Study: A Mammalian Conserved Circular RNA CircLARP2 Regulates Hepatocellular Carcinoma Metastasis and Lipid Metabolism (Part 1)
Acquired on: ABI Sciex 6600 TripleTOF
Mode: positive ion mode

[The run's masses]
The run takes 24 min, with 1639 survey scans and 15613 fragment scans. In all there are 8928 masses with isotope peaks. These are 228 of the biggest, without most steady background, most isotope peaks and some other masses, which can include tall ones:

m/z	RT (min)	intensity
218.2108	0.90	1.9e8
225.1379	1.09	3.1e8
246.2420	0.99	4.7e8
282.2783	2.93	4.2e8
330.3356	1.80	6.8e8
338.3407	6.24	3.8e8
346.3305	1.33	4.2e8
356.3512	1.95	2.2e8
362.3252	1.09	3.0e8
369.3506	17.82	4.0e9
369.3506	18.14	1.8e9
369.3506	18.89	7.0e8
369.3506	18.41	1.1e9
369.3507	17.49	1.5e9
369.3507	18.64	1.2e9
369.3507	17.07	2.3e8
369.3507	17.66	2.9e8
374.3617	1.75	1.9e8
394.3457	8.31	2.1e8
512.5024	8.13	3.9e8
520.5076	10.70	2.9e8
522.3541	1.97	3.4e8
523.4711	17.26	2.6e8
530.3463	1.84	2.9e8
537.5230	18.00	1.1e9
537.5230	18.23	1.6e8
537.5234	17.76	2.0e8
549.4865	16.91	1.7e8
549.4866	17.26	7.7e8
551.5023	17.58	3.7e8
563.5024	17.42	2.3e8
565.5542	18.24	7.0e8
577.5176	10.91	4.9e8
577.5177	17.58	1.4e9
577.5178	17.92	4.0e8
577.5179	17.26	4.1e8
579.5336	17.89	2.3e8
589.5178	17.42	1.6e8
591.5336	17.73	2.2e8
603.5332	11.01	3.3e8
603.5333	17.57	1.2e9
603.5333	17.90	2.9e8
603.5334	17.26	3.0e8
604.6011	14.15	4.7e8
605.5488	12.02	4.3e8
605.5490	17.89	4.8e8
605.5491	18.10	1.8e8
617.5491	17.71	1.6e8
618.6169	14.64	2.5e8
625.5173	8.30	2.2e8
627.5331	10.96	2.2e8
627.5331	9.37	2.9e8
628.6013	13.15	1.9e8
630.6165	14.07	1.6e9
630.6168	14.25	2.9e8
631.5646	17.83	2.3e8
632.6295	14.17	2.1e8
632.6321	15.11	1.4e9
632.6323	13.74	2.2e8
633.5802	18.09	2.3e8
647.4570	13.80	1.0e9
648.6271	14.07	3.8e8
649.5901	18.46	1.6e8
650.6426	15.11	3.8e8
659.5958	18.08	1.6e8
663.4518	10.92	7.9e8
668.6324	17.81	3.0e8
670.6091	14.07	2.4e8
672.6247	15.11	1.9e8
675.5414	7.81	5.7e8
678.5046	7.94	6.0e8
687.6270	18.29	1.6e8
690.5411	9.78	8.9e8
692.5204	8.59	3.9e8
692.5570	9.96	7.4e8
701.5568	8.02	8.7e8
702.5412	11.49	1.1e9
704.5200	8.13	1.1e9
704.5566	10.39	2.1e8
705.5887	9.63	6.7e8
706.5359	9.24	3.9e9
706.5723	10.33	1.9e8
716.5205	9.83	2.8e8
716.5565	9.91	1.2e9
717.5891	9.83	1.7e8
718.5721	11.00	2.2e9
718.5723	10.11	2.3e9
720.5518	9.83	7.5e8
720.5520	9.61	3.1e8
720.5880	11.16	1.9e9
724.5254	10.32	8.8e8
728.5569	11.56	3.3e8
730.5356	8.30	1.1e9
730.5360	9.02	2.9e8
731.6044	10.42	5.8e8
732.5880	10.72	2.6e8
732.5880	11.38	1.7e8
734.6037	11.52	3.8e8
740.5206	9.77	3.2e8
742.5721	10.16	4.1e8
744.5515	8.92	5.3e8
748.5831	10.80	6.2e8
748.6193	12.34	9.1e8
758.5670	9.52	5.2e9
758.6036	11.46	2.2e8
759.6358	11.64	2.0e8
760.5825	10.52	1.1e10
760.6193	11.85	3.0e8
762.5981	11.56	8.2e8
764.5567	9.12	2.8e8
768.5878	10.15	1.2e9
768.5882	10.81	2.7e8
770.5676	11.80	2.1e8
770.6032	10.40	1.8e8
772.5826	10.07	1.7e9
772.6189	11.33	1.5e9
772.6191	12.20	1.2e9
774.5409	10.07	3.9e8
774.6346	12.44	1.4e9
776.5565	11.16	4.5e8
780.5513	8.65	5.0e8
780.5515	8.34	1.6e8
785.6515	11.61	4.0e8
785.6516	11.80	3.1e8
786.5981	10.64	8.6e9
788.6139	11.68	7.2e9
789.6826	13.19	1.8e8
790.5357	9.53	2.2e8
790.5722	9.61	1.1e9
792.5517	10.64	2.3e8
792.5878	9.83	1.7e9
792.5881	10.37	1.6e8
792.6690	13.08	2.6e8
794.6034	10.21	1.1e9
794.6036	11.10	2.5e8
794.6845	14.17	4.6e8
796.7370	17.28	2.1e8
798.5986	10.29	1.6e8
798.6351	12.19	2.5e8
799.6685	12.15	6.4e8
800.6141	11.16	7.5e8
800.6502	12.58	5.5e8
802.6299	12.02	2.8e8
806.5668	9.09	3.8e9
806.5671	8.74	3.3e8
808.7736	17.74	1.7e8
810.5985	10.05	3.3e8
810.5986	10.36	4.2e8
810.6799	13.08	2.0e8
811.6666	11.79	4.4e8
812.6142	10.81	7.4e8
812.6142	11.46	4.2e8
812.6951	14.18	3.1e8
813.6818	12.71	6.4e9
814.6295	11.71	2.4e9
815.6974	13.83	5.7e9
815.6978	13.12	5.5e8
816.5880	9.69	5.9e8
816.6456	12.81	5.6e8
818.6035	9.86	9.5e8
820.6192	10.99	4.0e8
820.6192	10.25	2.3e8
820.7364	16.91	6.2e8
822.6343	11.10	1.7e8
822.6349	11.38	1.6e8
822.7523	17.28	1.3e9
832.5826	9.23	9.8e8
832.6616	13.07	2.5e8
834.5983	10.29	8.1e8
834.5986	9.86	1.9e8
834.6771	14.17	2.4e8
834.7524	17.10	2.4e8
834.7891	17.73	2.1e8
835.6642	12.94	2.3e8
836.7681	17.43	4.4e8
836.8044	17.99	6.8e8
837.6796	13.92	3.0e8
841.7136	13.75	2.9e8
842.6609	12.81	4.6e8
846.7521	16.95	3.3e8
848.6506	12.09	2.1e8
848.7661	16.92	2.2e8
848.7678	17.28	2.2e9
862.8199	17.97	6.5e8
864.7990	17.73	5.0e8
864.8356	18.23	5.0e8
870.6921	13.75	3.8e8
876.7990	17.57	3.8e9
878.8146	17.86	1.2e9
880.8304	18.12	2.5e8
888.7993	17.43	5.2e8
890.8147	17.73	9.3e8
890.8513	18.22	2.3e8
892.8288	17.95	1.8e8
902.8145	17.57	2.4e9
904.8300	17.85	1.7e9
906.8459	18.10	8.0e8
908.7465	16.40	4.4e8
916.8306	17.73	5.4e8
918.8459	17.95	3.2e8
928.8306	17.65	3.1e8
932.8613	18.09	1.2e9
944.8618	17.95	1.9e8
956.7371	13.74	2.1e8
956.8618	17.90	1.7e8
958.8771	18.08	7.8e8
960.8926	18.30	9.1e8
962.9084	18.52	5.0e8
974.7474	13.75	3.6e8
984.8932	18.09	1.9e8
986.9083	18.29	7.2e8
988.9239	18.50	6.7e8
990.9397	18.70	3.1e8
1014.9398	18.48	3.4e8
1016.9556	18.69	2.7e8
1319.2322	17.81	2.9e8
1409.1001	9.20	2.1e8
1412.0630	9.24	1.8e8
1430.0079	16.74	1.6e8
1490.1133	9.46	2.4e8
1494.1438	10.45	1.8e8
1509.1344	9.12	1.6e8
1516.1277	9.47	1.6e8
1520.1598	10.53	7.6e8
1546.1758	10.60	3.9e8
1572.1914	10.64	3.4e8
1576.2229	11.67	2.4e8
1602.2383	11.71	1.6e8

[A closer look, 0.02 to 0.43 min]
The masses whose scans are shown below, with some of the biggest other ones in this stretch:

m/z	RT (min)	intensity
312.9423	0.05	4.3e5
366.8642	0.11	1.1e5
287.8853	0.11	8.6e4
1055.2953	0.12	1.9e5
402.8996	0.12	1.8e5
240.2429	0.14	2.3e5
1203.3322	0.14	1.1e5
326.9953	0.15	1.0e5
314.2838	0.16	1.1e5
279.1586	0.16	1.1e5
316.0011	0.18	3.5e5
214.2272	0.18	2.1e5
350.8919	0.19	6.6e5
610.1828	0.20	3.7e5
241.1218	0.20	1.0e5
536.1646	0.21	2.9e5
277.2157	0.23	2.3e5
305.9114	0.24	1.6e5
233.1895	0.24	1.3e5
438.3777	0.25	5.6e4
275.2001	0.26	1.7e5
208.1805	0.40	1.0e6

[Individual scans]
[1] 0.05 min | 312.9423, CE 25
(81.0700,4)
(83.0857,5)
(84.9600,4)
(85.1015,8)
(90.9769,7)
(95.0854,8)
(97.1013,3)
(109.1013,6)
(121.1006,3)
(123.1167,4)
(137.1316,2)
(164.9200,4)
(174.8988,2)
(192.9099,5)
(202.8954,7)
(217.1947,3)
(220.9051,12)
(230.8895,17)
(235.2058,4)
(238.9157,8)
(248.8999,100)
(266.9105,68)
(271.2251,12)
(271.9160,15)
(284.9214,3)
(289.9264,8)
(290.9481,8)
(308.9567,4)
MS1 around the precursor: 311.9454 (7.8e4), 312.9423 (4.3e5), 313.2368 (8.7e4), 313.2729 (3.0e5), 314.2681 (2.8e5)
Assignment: Small ions: 109.1013 C8H13+, 95.0854 C7H11+, 85.1015 C6H13+, 83.0857 C6H11+.

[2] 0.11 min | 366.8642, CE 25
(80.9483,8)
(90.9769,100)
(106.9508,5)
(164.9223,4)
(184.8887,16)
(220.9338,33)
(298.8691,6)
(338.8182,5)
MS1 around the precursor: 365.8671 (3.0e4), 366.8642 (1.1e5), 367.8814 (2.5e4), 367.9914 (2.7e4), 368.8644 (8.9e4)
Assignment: Reads as inorganic or metal-containing ion. Estimated probability 0.80.

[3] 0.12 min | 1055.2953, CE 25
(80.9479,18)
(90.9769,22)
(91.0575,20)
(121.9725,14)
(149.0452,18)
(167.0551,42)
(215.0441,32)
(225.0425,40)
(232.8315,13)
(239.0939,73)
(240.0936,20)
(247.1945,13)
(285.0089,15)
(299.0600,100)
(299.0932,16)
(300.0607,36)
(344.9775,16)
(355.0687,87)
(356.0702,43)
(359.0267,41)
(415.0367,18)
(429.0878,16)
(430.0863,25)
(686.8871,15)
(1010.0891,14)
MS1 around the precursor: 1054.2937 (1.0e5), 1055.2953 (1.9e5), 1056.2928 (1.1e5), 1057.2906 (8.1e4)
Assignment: Reads as siloxane background ion. Estimated probability 0.95.

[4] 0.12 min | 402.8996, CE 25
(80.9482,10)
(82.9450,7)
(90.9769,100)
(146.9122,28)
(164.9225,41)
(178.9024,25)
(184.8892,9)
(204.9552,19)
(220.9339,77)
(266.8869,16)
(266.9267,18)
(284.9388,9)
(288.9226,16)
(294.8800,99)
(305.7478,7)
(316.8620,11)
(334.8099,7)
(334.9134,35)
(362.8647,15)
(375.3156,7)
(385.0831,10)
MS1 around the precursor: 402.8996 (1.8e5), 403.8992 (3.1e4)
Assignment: Reads as inorganic or metal-containing ion. Estimated probability 0.80.

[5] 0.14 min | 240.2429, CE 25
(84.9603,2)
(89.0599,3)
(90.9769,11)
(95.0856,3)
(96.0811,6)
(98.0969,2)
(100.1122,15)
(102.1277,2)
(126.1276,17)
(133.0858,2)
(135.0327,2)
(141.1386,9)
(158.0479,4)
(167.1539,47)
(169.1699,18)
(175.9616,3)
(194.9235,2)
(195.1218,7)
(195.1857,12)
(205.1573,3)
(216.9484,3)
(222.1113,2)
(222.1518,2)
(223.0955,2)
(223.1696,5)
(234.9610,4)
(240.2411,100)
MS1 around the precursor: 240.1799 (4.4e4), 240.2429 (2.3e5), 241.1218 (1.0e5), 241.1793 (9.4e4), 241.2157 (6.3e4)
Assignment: Losses from the precursor: C2H7N to 195.1857. Candidate ion formulas, none certain: C14H30N3+, score 0.62. Top candidate: [M+H]+ of C14H29N3. Assuming C14H30N3+: assigned product ions: 195.1857 C12H23N2+, 169.1699 C10H21N2+, 167.1539 C10H19N2+, 141.1386 C8H17N2+, 126.1276 C8H16N+, 102.1277 C6H16N+, 100.1122 C6H14N+, 98.0969 C6H12N+, 96.0811 C6H10N+, 95.0856 C7H11+.

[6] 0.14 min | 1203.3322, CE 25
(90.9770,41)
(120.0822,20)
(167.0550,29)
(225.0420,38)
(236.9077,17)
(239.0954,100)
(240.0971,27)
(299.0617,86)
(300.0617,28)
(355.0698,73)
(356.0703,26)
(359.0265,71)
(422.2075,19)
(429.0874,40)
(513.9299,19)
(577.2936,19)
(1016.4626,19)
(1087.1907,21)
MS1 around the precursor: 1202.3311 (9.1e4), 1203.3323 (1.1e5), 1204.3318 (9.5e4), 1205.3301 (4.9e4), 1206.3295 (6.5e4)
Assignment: Reads as siloxane background ion. Estimated probability 0.95.

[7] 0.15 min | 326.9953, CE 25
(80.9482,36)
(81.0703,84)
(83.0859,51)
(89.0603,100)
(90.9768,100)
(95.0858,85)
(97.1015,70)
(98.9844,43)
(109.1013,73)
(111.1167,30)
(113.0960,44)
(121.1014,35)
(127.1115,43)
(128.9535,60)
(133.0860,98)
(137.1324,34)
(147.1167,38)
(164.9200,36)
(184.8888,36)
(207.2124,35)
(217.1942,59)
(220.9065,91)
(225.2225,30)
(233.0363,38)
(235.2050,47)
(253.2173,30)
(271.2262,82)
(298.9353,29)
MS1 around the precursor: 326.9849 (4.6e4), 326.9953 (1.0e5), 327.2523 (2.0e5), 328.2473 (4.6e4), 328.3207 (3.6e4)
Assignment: Small ions: 121.1014 C9H13+, 113.0960 C7H13O+, 111.1167 C8H15+, 109.1013 C8H13+, 97.1015 C7H13+, 95.0858 C7H11+, 83.0859 C6H11+, 81.0703 C6H9+. The spectrum may be mixed.

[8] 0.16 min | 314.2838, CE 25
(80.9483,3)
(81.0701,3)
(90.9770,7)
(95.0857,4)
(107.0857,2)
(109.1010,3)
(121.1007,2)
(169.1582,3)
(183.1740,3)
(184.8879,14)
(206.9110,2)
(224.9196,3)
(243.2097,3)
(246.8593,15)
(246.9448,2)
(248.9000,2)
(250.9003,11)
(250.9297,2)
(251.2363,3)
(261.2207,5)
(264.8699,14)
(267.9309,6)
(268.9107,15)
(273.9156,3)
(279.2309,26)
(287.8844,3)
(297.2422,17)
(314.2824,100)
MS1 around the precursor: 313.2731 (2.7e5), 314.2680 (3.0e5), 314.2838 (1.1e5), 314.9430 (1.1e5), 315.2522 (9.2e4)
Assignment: Small ions: 121.1007 C9H13+, 109.1010 C8H13+, 107.0857 C8H11+, 95.0857 C7H11+, 81.0701 C6H9+. The spectrum may be mixed.

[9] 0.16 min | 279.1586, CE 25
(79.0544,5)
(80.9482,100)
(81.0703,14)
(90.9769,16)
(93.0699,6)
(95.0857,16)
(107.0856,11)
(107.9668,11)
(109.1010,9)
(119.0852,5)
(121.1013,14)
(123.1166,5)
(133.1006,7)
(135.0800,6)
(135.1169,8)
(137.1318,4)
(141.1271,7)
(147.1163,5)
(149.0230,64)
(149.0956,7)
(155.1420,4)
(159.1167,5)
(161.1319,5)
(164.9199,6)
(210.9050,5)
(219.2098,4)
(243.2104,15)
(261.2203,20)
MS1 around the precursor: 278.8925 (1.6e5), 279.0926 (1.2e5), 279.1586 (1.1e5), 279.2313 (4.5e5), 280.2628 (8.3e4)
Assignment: The ion is C16H23O4+. The spectrum may be mixed.

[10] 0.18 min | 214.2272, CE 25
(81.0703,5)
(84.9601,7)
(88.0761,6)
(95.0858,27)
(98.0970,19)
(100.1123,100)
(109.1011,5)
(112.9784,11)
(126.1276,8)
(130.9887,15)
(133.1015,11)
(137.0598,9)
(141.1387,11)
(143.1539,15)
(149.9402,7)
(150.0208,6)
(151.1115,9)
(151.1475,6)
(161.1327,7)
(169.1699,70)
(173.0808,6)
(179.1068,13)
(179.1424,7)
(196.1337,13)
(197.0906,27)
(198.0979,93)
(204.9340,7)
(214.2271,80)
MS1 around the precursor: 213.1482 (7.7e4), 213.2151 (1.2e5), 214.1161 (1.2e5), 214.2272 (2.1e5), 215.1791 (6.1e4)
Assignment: Best ion formula, uncertain: C12H28N3+. Estimated probability 0.55.
Annotated peaks: 81.0703 = C6H9+; 95.0858 = C7H11+; 98.0970 = C6H12N+ loss of C6H16N2; 100.1123 = C6H14N+ loss of C6H14N2; 109.1011 = C8H13+; 126.1276 = C8H16N+ loss of C4H12N2; 141.1387 = C8H17N2+ loss of C4H11N; 143.1539 = C8H19N2+ loss of C4H9N; 169.1699 = C10H21N2+ loss of C2H7N; 214.2271 = C12H28N3+ precursor

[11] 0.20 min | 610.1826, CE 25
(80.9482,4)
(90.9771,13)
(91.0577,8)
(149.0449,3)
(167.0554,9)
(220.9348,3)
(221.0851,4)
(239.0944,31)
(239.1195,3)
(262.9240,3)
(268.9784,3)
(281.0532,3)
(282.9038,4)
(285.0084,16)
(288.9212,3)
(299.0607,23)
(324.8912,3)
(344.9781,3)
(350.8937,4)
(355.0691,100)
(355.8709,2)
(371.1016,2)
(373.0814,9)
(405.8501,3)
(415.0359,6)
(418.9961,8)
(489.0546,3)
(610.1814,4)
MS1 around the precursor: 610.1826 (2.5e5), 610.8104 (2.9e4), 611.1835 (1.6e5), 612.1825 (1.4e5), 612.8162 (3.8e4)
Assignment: Reads as siloxane background ion. Estimated probability 0.95.

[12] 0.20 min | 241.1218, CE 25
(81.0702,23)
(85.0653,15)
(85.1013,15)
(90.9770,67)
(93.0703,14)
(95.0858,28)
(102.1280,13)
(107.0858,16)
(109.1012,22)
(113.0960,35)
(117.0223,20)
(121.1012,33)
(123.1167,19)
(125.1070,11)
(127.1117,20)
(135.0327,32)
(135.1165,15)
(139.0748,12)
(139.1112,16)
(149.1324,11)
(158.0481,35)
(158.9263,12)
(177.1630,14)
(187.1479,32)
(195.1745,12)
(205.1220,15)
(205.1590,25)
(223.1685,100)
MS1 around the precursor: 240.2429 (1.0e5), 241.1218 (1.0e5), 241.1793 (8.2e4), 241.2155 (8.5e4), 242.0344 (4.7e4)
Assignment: Small ions: 149.1324 C11H17+, 135.1165 C10H15+, 125.1070 C7H13N2+, 121.1012 C9H13+, 109.1012 C8H13+, 107.0858 C8H11+, 102.1280 C6H16N+, 95.0858 C7H11+, 93.0703 C7H9+, 85.1013 C6H13+, 85.0653 C5H9O+, 81.0702 C6H9+. The spectrum may be mixed.

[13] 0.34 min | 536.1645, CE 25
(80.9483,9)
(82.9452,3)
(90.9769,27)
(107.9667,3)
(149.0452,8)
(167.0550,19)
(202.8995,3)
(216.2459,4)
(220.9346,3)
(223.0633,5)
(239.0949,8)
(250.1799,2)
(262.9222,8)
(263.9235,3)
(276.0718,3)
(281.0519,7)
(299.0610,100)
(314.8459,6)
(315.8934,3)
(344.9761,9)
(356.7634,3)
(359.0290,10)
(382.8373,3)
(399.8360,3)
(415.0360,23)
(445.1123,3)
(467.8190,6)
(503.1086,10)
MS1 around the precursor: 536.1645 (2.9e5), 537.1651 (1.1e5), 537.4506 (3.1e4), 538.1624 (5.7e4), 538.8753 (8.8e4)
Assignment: Reads as siloxane background ion. Estimated probability 0.95.

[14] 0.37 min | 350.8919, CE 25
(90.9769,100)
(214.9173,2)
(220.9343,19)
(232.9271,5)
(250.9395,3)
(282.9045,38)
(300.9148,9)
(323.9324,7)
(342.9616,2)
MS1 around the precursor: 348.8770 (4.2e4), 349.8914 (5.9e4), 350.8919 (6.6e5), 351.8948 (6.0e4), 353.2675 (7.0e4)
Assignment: Reads as inorganic or metal-containing ion. Estimated probability 0.80.

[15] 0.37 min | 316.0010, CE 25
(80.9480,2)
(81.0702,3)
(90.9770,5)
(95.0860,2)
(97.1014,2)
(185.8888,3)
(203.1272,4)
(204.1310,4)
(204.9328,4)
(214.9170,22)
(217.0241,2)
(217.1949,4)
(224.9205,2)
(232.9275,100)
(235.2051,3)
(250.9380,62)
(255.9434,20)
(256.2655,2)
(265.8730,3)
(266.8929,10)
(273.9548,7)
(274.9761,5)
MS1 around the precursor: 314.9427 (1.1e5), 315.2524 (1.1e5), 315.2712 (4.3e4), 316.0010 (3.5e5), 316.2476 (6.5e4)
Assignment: Reads as inorganic or metal-containing ion. Estimated probability 0.80.

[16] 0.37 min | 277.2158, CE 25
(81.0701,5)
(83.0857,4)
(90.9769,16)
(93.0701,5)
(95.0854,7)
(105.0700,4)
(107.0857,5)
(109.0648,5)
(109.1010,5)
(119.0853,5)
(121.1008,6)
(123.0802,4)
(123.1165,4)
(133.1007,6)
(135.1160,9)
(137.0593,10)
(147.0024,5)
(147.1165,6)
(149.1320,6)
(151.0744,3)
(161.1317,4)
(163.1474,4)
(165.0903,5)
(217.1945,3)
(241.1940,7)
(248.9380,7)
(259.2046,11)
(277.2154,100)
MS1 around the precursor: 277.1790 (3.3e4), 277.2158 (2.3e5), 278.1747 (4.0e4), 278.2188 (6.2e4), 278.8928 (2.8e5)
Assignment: The ion is C18H29O2+. Estimated probability 1.00.
Annotated peaks: 81.0701 = C6H9+ loss of C12H20O2; 83.0857 = C6H11+ loss of C12H18O2; 93.0701 = C7H9+ loss of C11H20O2; 95.0854 = C7H11+ loss of C11H18O2; 105.0700 = C8H9+ loss of C10H20O2; 107.0857 = C8H11+ loss of C10H18O2; 109.0648 = C7H9O+ loss of C11H20O; 109.1010 = C8H13+ loss of C10H16O2; 119.0853 = C9H11+ loss of C9H18O2; 121.1008 = C9H13+ loss of C9H16O2; 123.0802 = C8H11O+ loss of C10H18O; 123.1165 = C9H15+ loss of C9H14O2; 133.1007 = C10H13+ loss of C8H16O2; 135.1160 = C10H15+ loss of C8H14O2; 137.0593 = C8H9O2+ loss of C10H20; 147.1165 = C11H15+ loss of C7H14O2; 149.1320 = C11H17+ loss of C7H12O2; 161.1317 = C12H17+ loss of C6H12O2; 163.1474 = C12H19+ loss of C6H10O2; 165.0903 = C10H13O2+ loss of C8H16; 217.1945 = C16H25+ loss of C2H4O2; 277.2154 = C18H29O2+ precursor

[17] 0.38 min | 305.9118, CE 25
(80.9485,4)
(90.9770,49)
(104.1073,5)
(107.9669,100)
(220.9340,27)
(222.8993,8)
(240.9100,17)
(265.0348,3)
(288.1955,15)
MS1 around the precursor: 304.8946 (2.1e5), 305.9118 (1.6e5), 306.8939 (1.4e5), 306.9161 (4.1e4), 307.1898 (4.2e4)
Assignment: Reads as inorganic or metal-containing ion. Estimated probability 0.80.

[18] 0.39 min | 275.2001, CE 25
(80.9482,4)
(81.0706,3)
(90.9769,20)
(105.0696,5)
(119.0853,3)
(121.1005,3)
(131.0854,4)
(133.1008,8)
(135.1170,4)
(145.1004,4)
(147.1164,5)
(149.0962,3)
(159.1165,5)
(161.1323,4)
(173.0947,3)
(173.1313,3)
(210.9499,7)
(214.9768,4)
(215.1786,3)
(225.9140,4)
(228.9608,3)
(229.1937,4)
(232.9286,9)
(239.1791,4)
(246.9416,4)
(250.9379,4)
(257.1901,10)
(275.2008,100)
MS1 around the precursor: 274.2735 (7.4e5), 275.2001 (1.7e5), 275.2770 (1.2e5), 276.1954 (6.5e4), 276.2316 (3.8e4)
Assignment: The ion is C18H27O2+. This ion alone may not settle the call. Estimated probability 0.97.
Annotated peaks: 81.0706 = C6H9+ loss of C12H18O2; 105.0696 = C8H9+ loss of C10H18O2; 119.0853 = C9H11+ loss of C9H16O2; 121.1005 = C9H13+ loss of C9H14O2; 131.0854 = C10H11+ loss of C8H16O2; 133.1008 = C10H13+ loss of C8H14O2; 135.1170 = C10H15+ loss of C8H12O2; 145.1004 = C11H13+ loss of C7H14O2; 147.1164 = C11H15+ loss of C7H12O2; 149.0962 = C10H13O+ loss of C8H14O; 159.1165 = C12H15+ loss of C6H12O2; 161.1323 = C12H17+ loss of C6H10O2; 215.1786 = C16H23+ loss of C2H4O2; 239.1791 = C18H23+ loss of 2 H2O; 257.1901 = C18H25O+ loss of H2O; 275.2008 = C18H27O2+ precursor

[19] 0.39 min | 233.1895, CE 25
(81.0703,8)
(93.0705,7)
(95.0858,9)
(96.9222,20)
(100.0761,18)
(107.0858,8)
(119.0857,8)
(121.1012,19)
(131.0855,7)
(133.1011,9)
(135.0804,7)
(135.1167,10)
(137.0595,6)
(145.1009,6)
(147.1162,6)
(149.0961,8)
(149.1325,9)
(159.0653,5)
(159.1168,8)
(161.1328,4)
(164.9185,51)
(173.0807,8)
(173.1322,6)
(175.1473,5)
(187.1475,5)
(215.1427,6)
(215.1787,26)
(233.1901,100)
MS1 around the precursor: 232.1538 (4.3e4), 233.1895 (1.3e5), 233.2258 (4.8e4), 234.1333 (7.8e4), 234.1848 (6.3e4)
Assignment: The ion is C16H25O+. Estimated probability 1.00.
Annotated peaks: 81.0703 = C6H9+ loss of C10H16O; 93.0705 = C7H9+ loss of C9H16O; 95.0858 = C7H11+ loss of C9H14O; 107.0858 = C8H11+ loss of C8H14O; 119.0857 = C9H11+ loss of C7H14O; 121.1012 = C9H13+ loss of C7H12O; 131.0855 = C10H11+ loss of C6H14O; 133.1011 = C10H13+ loss of C6H12O; 135.0804 = C9H11O+ loss of C7H14; 135.1167 = C10H15+ loss of C6H10O; 145.1009 = C11H13+ loss of C5H12O; 147.1162 = C11H15+ loss of C5H10O; 149.0961 = C10H13O+ loss of C6H12; 149.1325 = C11H17+ loss of C5H8O; 159.1168 = C12H15+ loss of C4H10O; 161.1328 = C12H17+ loss of C4H8O; 173.1322 = C13H17+ loss of C3H8O; 175.1473 = C13H19+ loss of C3H6O; 187.1475 = C14H19+ loss of C2H6O; 215.1787 = C16H23+ loss of H2O; 233.1901 = C16H25O+ precursor

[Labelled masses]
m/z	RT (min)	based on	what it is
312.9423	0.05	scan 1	unlabelled
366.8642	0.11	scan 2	probably an inorganic or metal-containing ion
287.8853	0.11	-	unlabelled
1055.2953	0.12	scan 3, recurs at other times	probably a siloxane background ion (perhaps background, or a peak's tail)
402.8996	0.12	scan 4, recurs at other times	probably an inorganic or metal-containing ion (perhaps background, or a peak's tail)
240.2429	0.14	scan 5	unlabelled
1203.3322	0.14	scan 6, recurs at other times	probably a siloxane background ion (perhaps background, or a peak's tail)
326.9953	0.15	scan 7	unlabelled
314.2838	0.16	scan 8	unlabelled
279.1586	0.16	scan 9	probably C16H23O4+ (the spectrum may be mixed)
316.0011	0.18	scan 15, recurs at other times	probably an inorganic or metal-containing ion (perhaps background, or a peak's tail)
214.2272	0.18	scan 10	tentatively C12H28N3+
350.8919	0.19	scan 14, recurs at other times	probably an inorganic or metal-containing ion (perhaps background, or a peak's tail)
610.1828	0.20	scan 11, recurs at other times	probably a siloxane background ion (perhaps background, or a peak's tail)
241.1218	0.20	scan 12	unlabelled
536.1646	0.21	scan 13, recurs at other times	probably a siloxane background ion (perhaps background, or a peak's tail)
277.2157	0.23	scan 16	C18H29O2+
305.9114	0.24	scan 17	probably an inorganic or metal-containing ion
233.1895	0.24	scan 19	C16H25O+
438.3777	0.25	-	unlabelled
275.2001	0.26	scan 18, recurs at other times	probably C18H27O2+ (perhaps background, or a peak's tail)
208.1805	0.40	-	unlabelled